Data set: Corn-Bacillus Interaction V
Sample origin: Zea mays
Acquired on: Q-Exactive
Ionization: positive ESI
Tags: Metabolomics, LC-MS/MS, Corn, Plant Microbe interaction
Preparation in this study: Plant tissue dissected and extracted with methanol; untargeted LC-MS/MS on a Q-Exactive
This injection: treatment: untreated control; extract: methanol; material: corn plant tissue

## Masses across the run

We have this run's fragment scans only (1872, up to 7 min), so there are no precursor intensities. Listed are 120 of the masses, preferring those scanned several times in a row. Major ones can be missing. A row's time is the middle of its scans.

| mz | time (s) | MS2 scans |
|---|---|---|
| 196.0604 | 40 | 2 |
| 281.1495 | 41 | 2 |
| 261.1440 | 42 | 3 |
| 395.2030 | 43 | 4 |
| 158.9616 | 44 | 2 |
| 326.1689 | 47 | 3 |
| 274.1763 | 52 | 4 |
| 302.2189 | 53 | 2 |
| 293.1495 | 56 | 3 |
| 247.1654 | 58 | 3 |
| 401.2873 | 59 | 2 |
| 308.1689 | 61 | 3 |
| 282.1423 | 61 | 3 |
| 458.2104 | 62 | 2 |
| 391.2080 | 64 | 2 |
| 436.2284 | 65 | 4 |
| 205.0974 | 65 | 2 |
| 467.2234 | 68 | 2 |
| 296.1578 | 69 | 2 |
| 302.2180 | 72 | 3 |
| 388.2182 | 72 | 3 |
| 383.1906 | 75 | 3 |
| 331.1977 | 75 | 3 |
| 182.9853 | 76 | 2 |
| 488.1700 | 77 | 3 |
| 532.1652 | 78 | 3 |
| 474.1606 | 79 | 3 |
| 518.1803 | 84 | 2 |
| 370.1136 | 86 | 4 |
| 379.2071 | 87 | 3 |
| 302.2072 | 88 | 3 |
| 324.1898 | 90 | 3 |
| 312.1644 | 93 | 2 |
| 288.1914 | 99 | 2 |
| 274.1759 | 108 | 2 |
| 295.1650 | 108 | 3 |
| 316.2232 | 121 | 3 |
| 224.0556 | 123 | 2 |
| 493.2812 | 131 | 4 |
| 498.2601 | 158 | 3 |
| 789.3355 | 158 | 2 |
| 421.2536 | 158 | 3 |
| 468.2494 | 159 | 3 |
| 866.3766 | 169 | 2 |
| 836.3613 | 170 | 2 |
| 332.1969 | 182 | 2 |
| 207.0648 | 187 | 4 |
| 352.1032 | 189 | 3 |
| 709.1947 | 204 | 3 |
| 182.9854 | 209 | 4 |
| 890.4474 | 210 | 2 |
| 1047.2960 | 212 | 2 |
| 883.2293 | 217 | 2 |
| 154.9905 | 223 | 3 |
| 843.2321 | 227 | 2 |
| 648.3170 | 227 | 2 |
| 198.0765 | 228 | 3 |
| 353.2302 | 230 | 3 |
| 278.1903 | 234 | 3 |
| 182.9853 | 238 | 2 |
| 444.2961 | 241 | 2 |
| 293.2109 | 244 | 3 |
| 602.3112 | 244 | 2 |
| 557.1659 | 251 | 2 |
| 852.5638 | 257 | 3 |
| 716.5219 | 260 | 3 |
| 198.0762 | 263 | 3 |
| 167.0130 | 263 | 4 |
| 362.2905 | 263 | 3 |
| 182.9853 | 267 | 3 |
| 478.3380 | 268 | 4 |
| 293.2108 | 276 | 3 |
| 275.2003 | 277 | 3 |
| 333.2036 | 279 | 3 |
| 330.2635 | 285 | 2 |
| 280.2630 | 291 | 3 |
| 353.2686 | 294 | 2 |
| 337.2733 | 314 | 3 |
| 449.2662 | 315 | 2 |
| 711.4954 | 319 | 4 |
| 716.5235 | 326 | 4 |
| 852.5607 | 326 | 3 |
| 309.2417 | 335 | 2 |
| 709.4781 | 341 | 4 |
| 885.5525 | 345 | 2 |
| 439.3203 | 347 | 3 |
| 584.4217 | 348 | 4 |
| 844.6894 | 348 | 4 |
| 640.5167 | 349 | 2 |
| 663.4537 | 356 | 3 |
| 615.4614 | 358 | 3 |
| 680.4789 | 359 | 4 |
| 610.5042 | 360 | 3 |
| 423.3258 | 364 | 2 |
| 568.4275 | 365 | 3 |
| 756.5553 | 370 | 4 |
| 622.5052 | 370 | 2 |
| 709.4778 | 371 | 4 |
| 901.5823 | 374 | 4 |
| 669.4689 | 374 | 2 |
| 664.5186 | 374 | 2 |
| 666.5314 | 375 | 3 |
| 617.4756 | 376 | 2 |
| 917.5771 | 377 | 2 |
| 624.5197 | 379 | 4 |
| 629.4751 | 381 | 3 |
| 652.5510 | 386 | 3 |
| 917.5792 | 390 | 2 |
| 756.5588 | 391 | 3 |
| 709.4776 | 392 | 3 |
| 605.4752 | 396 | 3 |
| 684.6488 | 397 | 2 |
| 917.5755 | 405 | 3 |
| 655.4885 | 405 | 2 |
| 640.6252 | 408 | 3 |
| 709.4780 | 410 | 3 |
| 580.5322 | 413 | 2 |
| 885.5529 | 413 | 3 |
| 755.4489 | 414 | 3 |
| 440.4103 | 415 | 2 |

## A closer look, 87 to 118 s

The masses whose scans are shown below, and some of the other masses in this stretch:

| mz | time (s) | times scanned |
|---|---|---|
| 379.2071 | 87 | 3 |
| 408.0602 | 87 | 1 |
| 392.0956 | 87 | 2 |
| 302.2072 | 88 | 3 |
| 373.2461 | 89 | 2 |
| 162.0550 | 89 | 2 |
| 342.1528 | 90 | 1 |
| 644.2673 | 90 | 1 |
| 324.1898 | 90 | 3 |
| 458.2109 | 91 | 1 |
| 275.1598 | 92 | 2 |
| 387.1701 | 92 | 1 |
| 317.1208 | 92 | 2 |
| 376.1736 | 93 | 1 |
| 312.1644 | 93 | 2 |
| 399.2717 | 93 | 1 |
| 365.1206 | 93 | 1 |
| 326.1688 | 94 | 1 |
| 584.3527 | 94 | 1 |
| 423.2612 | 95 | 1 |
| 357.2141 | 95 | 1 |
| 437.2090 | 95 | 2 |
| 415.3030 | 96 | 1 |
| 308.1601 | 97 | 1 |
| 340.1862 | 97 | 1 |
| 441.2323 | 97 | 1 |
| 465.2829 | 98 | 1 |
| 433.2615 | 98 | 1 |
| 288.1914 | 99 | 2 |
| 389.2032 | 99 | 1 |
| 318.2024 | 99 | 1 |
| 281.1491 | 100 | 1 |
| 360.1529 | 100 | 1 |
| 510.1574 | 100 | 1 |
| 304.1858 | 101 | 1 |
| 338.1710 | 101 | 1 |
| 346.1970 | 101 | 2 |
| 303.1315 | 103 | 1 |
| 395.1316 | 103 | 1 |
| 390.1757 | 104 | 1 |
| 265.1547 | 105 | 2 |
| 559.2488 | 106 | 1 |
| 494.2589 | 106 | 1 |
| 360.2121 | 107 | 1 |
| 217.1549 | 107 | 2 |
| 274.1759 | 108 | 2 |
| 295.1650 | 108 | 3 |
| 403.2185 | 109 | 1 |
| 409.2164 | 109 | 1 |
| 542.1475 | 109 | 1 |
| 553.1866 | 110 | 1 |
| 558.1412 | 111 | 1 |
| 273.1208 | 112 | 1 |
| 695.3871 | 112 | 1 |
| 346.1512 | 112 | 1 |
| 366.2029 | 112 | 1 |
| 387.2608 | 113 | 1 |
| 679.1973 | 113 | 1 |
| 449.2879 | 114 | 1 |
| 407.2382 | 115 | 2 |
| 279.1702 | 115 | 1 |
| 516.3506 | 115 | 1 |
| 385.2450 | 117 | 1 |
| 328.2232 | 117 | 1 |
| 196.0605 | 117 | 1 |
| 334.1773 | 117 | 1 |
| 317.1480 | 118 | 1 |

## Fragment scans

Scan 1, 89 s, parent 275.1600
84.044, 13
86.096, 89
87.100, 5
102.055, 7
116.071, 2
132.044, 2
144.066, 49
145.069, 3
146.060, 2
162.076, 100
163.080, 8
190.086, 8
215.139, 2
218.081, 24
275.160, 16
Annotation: Likely formula C12H22N2O5 ([M+H]+, ion C12H23N2O5+). Confidence 0.99. Likely class: Carboxylic acids and derivatives.
Assigned peaks: m/z 84.044 C4H6NO+; m/z 86.096 C5H12N+; m/z 102.055 C4H8NO2+; m/z 144.066 C6H10NO3+; m/z 162.076 C6H12NO4+; m/z 190.086 C11H12NO2+; m/z 275.160 C12H23N2O5+ (precursor)

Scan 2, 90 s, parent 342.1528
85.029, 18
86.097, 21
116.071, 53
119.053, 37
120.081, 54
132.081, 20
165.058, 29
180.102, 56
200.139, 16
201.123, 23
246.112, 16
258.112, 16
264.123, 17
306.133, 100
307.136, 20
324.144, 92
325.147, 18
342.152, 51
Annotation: Mass differences fit 2 H2O to 306.133. Tentative formulas, best first: C16H24NO7+ 0.69. The first would be C16H23NO7 as [M+H]+. Under C16H24NO7+: assigned ions: 324.144 C16H22NO6+, 306.133 C16H20NO5+, 264.123 C14H18NO4+, 258.112 C15H16NO3+, 246.112 C14H16NO3+, 180.102 C10H14NO2+, 132.081 C9H10N+, 120.081 C8H10N+, 116.071 C5H10NO2+, 86.097 C5H12N+, 85.029 C4H5O2+. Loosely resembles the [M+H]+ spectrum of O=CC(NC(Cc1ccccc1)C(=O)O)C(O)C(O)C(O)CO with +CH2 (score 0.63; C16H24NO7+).

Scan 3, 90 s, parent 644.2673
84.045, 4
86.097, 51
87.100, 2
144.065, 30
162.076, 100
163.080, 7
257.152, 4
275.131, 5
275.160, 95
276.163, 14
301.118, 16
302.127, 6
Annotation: By mass alone: 144.065 C6H10NO3+, 86.097 C5H12N+. Possible markers: 86.097 (leucine or isoleucine immonium).

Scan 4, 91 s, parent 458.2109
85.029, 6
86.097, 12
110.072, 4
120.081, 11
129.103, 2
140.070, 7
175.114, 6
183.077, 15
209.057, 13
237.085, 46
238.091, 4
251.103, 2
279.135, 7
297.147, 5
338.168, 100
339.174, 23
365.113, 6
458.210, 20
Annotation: By mass alone: 120.081 C8H10N+, 86.097 C5H12N+, 85.029 C4H5O2+.

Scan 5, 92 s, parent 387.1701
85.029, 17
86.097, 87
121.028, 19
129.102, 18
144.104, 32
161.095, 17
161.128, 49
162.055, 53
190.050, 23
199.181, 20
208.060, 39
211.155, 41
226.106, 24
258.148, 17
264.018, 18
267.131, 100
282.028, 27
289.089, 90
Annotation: By mass alone: 86.097 C5H12N+, 85.029 C4H5O2+. Possible markers: 86.097 (leucine or isoleucine immonium).

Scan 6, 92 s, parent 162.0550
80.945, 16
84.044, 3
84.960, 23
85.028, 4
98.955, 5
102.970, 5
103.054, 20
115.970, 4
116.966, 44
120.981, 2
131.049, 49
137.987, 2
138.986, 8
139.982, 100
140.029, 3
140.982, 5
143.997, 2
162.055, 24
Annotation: Best ion formula, uncertain: C9H8NO2+. May be an in-source fragment. Some main peaks are unassigned, so the spectrum may be mixed.

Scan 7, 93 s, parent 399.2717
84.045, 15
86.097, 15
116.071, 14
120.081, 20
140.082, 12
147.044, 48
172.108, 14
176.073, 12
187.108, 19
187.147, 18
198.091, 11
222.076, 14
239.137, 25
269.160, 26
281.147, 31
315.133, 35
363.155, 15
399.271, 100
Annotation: By mass alone: 120.081 C8H10N+, 116.071 C5H10NO2+, 86.097 C5H12N+, 84.045 C4H6NO+. Possible markers: 120.081 (phenylalanine immonium), 86.097 (leucine or isoleucine immonium), 84.045 (glutamate or glutamine fragment).

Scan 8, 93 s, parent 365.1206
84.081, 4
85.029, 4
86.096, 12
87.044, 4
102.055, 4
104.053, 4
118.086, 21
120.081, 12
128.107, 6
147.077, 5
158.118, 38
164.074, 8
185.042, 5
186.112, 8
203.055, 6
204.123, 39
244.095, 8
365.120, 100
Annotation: By mass alone: 120.081 C8H10N+, 118.086 C5H12NO2+, 102.055 C4H8NO2+, 87.044 C4H7O2+, 86.096 C5H12N+, 85.029 C4H5O2+, 84.081 C5H10N+. Possible markers: 120.081 (phenylalanine immonium), 86.096 (leucine or isoleucine immonium).

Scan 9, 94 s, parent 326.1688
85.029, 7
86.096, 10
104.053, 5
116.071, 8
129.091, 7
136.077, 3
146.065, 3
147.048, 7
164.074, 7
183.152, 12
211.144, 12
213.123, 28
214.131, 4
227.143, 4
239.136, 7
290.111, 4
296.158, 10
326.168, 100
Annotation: Mass differences fit CH2O to 296.158. By mass alone: 129.091 C7H13O2+, 116.071 C5H10NO2+, 86.096 C5H12N+, 85.029 C4H5O2+. Possible markers: 86.096 (leucine or isoleucine immonium).

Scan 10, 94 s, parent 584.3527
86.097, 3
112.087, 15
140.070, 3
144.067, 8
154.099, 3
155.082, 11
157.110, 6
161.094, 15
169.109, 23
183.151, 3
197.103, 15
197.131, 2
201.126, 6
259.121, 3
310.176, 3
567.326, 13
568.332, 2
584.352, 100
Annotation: Mass differences fit NH3 to 567.326. By mass alone: 86.097 C5H12N+.

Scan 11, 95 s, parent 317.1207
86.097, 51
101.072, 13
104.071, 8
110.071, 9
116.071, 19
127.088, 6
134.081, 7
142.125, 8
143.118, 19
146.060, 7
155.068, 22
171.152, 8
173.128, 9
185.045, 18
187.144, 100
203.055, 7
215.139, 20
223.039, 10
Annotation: Mass differences fit C6H10O5 to 155.068. By mass alone: 134.081 C5H12NO3+, 116.071 C5H10NO2+, 104.071 C4H10NO2+, 86.097 C5H12N+. Possible markers: 86.097 (leucine or isoleucine immonium).

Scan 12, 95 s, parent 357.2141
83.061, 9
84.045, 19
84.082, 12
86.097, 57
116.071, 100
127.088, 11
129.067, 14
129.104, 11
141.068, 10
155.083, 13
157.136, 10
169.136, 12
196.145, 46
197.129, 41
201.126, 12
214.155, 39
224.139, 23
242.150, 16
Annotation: Likely formula C16H28N4O5 ([M+H]+, ion C16H29N4O5+). Confidence 0.96. Likely class: Carboxylic acids and derivatives.
Assigned peaks: m/z 83.061 C4H7N2+; m/z 84.045 C4H6NO+; m/z 84.082 C5H10N+; m/z 86.097 C5H12N+; m/z 116.071 C5H10NO2+; m/z 196.145 C10H18N3O+; m/z 197.129 C10H17N2O2+; m/z 214.155 C10H20N3O2+; m/z 224.139 C11H18N3O2+; m/z 242.150 C11H20N3O3+
Structure candidates for C16H28N4O5 [M+H]+, most likely first: Gln-Leu-Pro, CC(C)CC(NC(=O)C(N)CCC(N)=O)C(=O)N1CCCC1C(=O)O: 46%; Gln-Ile-Pro, CCC(C)C(NC(=O)C(N)CCC(N)=O)C(=O)N1CCCC1C(=O)O: 12%; other: 42%

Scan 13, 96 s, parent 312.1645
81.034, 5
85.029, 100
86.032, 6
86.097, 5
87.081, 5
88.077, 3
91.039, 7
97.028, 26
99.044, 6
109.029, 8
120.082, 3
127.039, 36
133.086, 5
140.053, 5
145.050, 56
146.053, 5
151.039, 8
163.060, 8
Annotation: Likely formula C12H22O8 ([M+NH4]+, ion C12H26NO8+). Confidence 0.98.
Assigned peaks: m/z 81.034 C5H5O+; m/z 85.029 C4H5O2+; m/z 87.081 C5H11O+; m/z 91.039 C3H7O3+; m/z 97.028 C5H5O2+; m/z 99.044 C5H7O2+; m/z 109.029 C6H5O2+; m/z 127.039 C6H7O3+; m/z 133.086 C6H13O3+; m/z 145.050 C6H9O4+; m/z 151.039 C8H7O3+; m/z 163.060 C6H11O5+

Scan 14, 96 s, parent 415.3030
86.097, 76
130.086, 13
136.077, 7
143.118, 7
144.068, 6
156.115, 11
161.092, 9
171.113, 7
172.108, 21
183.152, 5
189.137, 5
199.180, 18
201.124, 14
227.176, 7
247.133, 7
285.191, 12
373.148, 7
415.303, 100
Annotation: Likely formula C19H38N6O4 ([M+H]+, ion C19H39N6O4+). Confidence 0.96. Likely class: Polypeptides.
Assigned peaks: m/z 86.097 C5H12N+; m/z 130.086 C6H12NO2+; m/z 143.118 C7H15N2O+; m/z 161.092 C6H13N2O3+; m/z 171.113 C8H15N2O2+; m/z 172.108 C7H14N3O2+; m/z 199.180 C11H23N2O+; m/z 201.124 C9H17N2O3+; m/z 227.176 C12H23N2O2+; m/z 285.191 C13H25N4O3+; m/z 415.303 C19H39N6O4+ (precursor)

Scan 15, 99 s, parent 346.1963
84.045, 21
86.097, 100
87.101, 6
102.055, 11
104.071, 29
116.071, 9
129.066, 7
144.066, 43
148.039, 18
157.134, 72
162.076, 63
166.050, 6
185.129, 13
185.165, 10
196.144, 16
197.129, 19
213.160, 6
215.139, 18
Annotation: Likely formula C15H27N3O6 ([M+H]+, ion C15H28N3O6+). Confidence 0.91.
Assigned peaks: m/z 84.045 C4H6NO+; m/z 86.097 C5H12N+; m/z 102.055 C4H8NO2+; m/z 104.071 C4H10NO2+; m/z 116.071 C5H10NO2+; m/z 129.066 C5H9N2O2+; m/z 144.066 C6H10NO3+; m/z 148.039 C8H6NO2+; m/z 157.134 C8H17N2O+; m/z 162.076 C6H12NO4+; m/z 166.050 C8H8NO3+; m/z 185.129 C9H17N2O2+; m/z 185.165 C10H21N2O+; m/z 196.144 C10H18N3O+; m/z 197.129 C10H17N2O2+; m/z 213.160 C11H21N2O2+; m/z 215.139 C10H19N2O3+

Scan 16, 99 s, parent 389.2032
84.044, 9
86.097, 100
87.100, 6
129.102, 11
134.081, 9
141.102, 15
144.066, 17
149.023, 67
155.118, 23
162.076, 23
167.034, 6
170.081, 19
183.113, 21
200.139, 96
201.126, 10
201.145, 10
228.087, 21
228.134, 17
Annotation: Likely formula C16H28N4O7 ([M+H]+, ion C16H29N4O7+). Confidence 0.97.
Assigned peaks: m/z 84.044 C4H6NO+; m/z 86.097 C5H12N+; m/z 129.102 C6H13N2O+; m/z 134.081 C5H12NO3+; m/z 141.102 C7H13N2O+; m/z 144.066 C6H10NO3+; m/z 149.023 C8H5O3+; m/z 155.118 C8H15N2O+; m/z 162.076 C6H12NO4+; m/z 167.034 C8H7O4+; m/z 170.081 C8H12NO3+; m/z 183.113 C9H15N2O2+; m/z 200.139 C9H18N3O2+; m/z 201.126 C12H15N3+•; m/z 228.087 C10H14NO5+; m/z 228.134 C10H18N3O3+

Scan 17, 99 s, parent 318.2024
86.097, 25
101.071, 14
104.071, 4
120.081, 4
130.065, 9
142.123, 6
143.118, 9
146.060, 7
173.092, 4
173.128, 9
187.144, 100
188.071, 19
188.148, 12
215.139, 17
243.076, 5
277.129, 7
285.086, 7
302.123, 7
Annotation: Likely formula C14H27N3O5 ([M+H]+, ion C14H28N3O5+). Confidence 0.98.
Assigned peaks: m/z 86.097 C5H12N+; m/z 101.071 C4H9N2O+; m/z 120.081 C8H10N+; m/z 130.065 C9H8N+; m/z 142.123 C8H16NO+; m/z 143.118 C7H15N2O+; m/z 146.060 C9H8NO+; m/z 173.092 C7H13N2O3+; m/z 173.128 C8H17N2O2+; m/z 187.144 C9H19N2O2+; m/z 215.139 C10H19N2O3+

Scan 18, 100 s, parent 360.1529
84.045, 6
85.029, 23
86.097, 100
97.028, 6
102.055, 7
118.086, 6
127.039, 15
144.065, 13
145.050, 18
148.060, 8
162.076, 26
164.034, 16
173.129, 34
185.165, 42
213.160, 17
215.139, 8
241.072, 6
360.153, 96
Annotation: Likely formula C16H23N3O5 ([M+Na]+, ion C16H23N3NaO5+). Confidence 0.93. Likely class: Polypeptides. This ion alone may not settle the call.
Assigned peaks: m/z 84.045 C4H6NO+; m/z 85.029 C4H5O2+; m/z 86.097 C5H12N+; m/z 97.028 C5H5O2+; m/z 102.055 C4H8NO2+; m/z 118.086 C5H12NO2+; m/z 127.039 C6H7O3+; m/z 144.065 C6H10NO3+; m/z 145.050 C6H9O4+; m/z 148.060 C5H10NO4+; m/z 162.076 C6H12NO4+; m/z 164.034 C8H6NO3+; m/z 173.129 C8H17N2O2+; m/z 185.165 C10H21N2O+; m/z 213.160 C11H21N2O2+; m/z 215.139 C10H19N2O3+; m/z 360.153 C16H23N3NaO5+ (precursor)

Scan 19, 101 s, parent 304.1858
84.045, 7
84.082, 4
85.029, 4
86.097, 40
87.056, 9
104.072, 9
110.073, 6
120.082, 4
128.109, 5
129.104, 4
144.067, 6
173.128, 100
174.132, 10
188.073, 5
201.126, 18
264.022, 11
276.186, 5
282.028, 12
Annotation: Likely formula C13H25N3O5 ([M+H]+, ion C13H26N3O5+). Confidence 0.92.
Assigned peaks: m/z 84.045 C4H6NO+; m/z 84.082 C5H10N+; m/z 85.029 C4H5O2+; m/z 86.097 C5H12N+; m/z 87.056 C3H7N2O+; m/z 120.082 C8H10N+; m/z 173.128 C8H17N2O2+; m/z 201.126 C12H15N3+•

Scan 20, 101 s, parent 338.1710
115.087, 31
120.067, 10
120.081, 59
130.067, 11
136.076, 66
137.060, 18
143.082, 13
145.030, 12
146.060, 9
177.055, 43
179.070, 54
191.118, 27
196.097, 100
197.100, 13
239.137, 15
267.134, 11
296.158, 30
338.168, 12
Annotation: Elutes with scan 18, and together they fit one molecule, C16H23N3O5, as [M+Na]+ there and [M+H]+ here. That would make the ion C16H24N3O5+.
Assigned peaks: m/z 115.087 C5H11N2O+; m/z 120.081 C8H10N+; m/z 136.076 C8H10NO+; m/z 137.060 C8H9O2+; m/z 143.082 C6H11N2O2+; m/z 146.060 C9H8NO+; m/z 177.055 C10H9O3+; m/z 179.070 C10H11O3+; m/z 191.118 C11H15N2O+; m/z 196.097 C10H14NO3+; m/z 267.134 C13H19N2O4+; m/z 338.168 C16H24N3O5+ (precursor)
Structure candidates for C16H23N3O5 [M+H]+, most likely first: COC(=O)C(Cc1ccc(O)cc1)NC(=O)C(C)NC(=O)C(C)N (in silico): 19%; other: 81%

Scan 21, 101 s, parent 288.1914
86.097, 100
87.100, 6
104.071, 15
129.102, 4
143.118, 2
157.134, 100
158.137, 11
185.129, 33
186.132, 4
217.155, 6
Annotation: Likely formula C13H25N3O4 ([M+H]+, ion C13H26N3O4+). Confidence 0.97. Likely class: Polypeptides.
Assigned peaks: m/z 86.097 C5H12N+; m/z 104.071 C4H10NO2+; m/z 129.102 C6H13N2O+; m/z 157.134 C8H17N2O+; m/z 185.129 C9H17N2O2+; m/z 217.155 C10H21N2O3+

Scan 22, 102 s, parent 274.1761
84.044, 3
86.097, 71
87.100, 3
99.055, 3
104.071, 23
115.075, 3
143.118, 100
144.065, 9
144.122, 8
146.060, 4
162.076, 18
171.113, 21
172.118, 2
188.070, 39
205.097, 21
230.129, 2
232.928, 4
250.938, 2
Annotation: Likely formula C12H23N3O4 ([M+H]+, ion C12H24N3O4+). Confidence 0.99.
Assigned peaks: m/z 86.097 C5H12N+; m/z 104.071 C4H10NO2+; m/z 143.118 C7H15N2O+; m/z 144.065 C6H10NO3+; m/z 162.076 C6H12NO4+; m/z 171.113 C8H15N2O2+

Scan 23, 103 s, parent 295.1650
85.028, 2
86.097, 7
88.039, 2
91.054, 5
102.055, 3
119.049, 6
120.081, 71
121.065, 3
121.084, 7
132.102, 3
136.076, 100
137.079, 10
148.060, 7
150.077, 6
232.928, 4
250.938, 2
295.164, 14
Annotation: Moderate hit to H-Tyr-Leu-OH, CC(C)CC(NC(=O)C(N)Cc1ccc(O)cc1)C(=O)O; C15H22N2O4 as [M+H]+. The formula is firmer than the structure. (Organic acids and derivatives > Carboxylic acids and derivatives).
Assigned peaks: m/z 86.097 C5H12N+; m/z 91.054 C7H7+; m/z 119.049 C8H7O+; m/z 120.081 C8H10N+; m/z 121.065 C8H9O+; m/z 132.102 C6H14NO2+; m/z 136.076 C8H10NO+; m/z 295.164 C15H23N2O4+ (precursor)

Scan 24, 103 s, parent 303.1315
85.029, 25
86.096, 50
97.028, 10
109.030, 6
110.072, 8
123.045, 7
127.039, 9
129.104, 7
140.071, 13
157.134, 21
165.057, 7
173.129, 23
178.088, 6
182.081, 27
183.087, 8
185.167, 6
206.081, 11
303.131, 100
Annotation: Likely formula C14H20N2O4 ([M+Na]+, ion C14H20N2NaO4+). Confidence 0.90. Likely class: Carboxylic acids and derivatives. This ion alone may not settle the call.
Assigned peaks: m/z 85.029 C4H5O2+; m/z 86.096 C5H12N+; m/z 97.028 C5H5O2+; m/z 127.039 C6H7O3+; m/z 140.071 C7H10NO2+; m/z 157.134 C8H17N2O+; m/z 165.057 C12H7N+•; m/z 173.129 C8H17N2O2+; m/z 182.081 C9H12NO3+; m/z 206.081 C11H12NO3+; m/z 303.131 C14H20N2NaO4+ (precursor)

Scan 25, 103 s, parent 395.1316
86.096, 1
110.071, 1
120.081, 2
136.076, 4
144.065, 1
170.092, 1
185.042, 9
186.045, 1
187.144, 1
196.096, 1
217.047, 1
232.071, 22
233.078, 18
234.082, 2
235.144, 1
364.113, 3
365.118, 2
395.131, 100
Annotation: C17H24O9, seen as [M+Na]+. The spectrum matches Syringin, C1(O)C(CO)OC(Oc2c(OC)cc(C=CCO)cc2OC)C(O)C1O (MSI level 2). A positional isomer or stereoisomer could give the same spectrum. Belongs to Organic oxygen compounds / Organooxygen compounds.
Assigned peaks: m/z 185.042 C6H10NaO5+; m/z 217.047 C10H10NaO4+; m/z 232.071 C11H13NaO4+•; m/z 233.078 C11H14NaO4+; m/z 364.113 C16H21NaO8+•; m/z 395.131 C17H24NaO9+ (precursor)

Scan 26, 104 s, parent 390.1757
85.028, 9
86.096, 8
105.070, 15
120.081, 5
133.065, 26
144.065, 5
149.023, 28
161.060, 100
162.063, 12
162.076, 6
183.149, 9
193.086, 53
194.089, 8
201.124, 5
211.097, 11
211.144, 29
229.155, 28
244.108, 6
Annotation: Elutes with scan 25, and together they fit one molecule, C17H24O9, as [M+Na]+ there and [M+NH4]+ here. The ion is then C17H28NO9+.
Assigned peaks: m/z 85.028 C4H5O2+; m/z 105.070 C8H9+; m/z 133.065 C9H9O+; m/z 149.023 C8H5O3+; m/z 161.060 C10H9O2+; m/z 162.076 C6H12NO4+; m/z 193.086 C11H13O3+; m/z 211.097 C11H15O4+

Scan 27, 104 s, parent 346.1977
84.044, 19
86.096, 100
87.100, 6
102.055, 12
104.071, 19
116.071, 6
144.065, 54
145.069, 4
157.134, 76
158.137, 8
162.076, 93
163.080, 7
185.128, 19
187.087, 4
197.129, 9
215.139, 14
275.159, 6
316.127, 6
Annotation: Likely formula C15H27N3O6 ([M+H]+, ion C15H28N3O6+). Confidence 0.97.
Assigned peaks: m/z 84.044 C4H6NO+; m/z 86.096 C5H12N+; m/z 102.055 C4H8NO2+; m/z 104.071 C4H10NO2+; m/z 116.071 C5H10NO2+; m/z 144.065 C6H10NO3+; m/z 157.134 C8H17N2O+; m/z 162.076 C6H12NO4+; m/z 185.128 C9H17N2O2+; m/z 187.087 C11H11N2O+; m/z 197.129 C10H17N2O2+; m/z 215.139 C10H19N2O3+; m/z 275.159 C12H23N2O5+

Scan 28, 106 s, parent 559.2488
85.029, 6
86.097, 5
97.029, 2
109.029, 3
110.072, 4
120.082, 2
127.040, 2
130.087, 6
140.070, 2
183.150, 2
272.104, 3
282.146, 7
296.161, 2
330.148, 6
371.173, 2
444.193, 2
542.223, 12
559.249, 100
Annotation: Mass differences fit NH3 to 542.223. By mass alone: 109.029 C6H5O2+, 97.029 C5H5O2+, 86.097 C5H12N+, 85.029 C4H5O2+. Possible markers: 86.097 (leucine or isoleucine immonium).

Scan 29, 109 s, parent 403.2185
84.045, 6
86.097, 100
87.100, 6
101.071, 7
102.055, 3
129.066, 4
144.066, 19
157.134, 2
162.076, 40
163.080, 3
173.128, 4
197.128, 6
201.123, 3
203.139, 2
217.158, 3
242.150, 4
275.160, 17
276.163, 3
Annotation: Likely formula C17H30N4O7 ([M+H]+, ion C17H31N4O7+). Confidence 0.99.
Assigned peaks: m/z 84.045 C4H6NO+; m/z 86.097 C5H12N+; m/z 101.071 C4H9N2O+; m/z 144.066 C6H10NO3+; m/z 162.076 C6H12NO4+; m/z 197.128 C10H17N2O2+; m/z 242.150 C11H20N3O3+; m/z 275.160 C12H23N2O5+

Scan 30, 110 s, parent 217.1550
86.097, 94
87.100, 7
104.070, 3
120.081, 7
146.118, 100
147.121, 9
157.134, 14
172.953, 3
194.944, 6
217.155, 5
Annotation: Likely formula C10H20N2O3 ([M+H]+, ion C10H21N2O3+). Confidence 0.98. Likely class: Carboxylic acids and derivatives.
Assigned peaks: m/z 86.097 C5H12N+; m/z 120.081 C8H10N+; m/z 146.118 C7H16NO2+; m/z 157.134 C8H17N2O+; m/z 217.155 C10H21N2O3+ (precursor)

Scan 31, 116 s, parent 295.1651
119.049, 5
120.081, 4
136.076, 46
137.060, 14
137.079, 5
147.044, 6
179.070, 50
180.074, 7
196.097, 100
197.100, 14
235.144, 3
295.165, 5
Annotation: Likely formula C15H22N2O4 ([M+H]+, ion C15H23N2O4+). Confidence 0.97. Likely class: Carboxylic acids and derivatives.
Assigned peaks: m/z 119.049 C8H7O+; m/z 136.076 C8H10NO+; m/z 137.060 C8H9O2+; m/z 147.044 C9H7O2+; m/z 179.070 C10H11O3+; m/z 196.097 C10H14NO3+; m/z 295.165 C15H23N2O4+ (precursor)
Structure candidates for C15H22N2O4 [M+H]+, most likely first: COC(=O)C(Cc1ccc(O)cc1)NC(=O)C(N)C(C)C: 18%; other: 82%

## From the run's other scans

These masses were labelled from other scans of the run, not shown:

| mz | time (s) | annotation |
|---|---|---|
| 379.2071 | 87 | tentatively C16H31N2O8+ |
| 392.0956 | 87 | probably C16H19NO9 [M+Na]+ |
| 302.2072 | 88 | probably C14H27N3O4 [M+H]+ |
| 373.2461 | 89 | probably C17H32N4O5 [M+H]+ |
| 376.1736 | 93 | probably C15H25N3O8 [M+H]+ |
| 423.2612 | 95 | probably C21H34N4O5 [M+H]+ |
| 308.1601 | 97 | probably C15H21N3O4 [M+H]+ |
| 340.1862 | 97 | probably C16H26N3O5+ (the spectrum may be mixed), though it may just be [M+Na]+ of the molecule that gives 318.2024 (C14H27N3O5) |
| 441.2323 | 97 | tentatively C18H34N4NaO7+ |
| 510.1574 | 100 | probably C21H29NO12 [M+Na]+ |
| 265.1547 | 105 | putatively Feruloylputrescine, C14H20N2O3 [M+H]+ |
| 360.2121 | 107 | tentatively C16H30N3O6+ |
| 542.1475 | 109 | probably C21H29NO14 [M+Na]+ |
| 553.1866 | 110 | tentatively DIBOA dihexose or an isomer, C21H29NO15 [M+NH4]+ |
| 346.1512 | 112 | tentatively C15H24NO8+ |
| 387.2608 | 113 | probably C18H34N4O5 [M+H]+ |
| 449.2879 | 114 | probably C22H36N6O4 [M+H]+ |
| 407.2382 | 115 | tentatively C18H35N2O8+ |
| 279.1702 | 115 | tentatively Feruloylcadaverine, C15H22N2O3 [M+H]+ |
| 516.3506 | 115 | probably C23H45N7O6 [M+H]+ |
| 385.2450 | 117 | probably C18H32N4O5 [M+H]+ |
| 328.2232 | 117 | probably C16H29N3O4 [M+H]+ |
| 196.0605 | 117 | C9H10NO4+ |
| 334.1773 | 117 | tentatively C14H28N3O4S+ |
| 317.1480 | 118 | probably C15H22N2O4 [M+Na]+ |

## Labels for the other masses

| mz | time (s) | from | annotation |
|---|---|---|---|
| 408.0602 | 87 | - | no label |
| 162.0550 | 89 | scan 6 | tentatively C9H8NO2+ (the spectrum may be mixed) |
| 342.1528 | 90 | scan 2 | no label |
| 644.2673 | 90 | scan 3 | no label |
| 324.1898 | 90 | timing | probably [M+Na]+ of the molecule that gives 302.2072 (C14H27N3O4) |
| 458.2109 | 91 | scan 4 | no label |
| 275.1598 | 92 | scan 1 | probably C12H22N2O5 [M+H]+ |
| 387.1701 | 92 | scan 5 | no label |
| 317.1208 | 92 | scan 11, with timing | probably [M+Na]+ of the molecule that gives 312.1644 (C12H22O8) |
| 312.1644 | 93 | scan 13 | probably C12H22O8 [M+NH4]+ |
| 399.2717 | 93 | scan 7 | no label |
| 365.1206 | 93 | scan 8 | no label |
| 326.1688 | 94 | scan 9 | no label |
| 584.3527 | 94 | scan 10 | no label |
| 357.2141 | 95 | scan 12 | probably C16H28N4O5 [M+H]+ |
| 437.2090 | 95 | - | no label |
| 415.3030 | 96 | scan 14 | probably C19H38N6O4 [M+H]+ |
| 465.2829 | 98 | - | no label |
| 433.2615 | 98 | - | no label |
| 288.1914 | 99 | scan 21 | probably C13H25N3O4 [M+H]+ |
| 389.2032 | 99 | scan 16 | probably C16H28N4O7 [M+H]+ |
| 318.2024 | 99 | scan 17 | probably C14H27N3O5 [M+H]+ |
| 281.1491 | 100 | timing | probably [M+H]+ of the molecule that gives 303.1315 (C14H20N2O4) |
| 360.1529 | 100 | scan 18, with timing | probably [M+Na]+ of the molecule that gives 338.1710 (C16H23N3O5) |
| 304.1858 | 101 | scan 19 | probably C13H25N3O5 [M+H]+ |
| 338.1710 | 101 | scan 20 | probably C16H23N3O5 [M+H]+ |
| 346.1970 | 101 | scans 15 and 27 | probably C15H27N3O6 [M+H]+ |
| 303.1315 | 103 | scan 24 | probably C14H20N2O4 [M+Na]+ |
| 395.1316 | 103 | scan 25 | putatively Syringin or an isomer, C17H24O9 [M+Na]+ |
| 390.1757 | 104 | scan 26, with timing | probably [M+NH4]+ of the molecule that gives 395.1316 (putatively Syringin or an isomer) |
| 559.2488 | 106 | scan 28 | no label |
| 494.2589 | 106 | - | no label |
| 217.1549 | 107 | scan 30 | probably C10H20N2O3 [M+H]+ |
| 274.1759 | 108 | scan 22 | probably C12H23N3O4 [M+H]+ |
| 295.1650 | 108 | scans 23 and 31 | tentatively H-Tyr-Leu-OH or an isomer, C15H22N2O4 [M+H]+ |
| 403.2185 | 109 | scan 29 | probably C17H30N4O7 [M+H]+ |
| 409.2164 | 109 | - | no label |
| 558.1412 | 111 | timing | probably [M+Na]+ of the molecule that gives 553.1866 (tentatively DIBOA dihexose or an isomer) |
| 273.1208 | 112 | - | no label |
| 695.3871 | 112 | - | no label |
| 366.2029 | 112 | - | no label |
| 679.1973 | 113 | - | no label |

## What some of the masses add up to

- At 88 s, 2 masses probably come from one molecule, C14H27N3O4: 302.2072 [M+H]+ and 324.1898 [M+Na]+.
- At 93 s, 2 masses probably come from one molecule, C12H22O8: 312.1644 [M+NH4]+ and 317.1208 [M+Na]+.
- At 101 s, 2 masses probably come from one molecule, C16H23N3O5: 338.1710 [M+H]+ and 360.1529 [M+Na]+.
- At 103 s, 2 masses probably come from one molecule, C14H20N2O4: 303.1315 [M+Na]+ and 281.1491 [M+H]+.
- At 103 s, 2 masses probably come from one molecule, putatively Syringin or an isomer (C17H24O9): 395.1316 [M+Na]+ and 390.1757 [M+NH4]+.
- At 110 s, 2 masses probably come from one molecule, tentatively DIBOA dihexose or an isomer (C21H29NO15): 553.1866 [M+NH4]+ and 558.1412 [M+Na]+.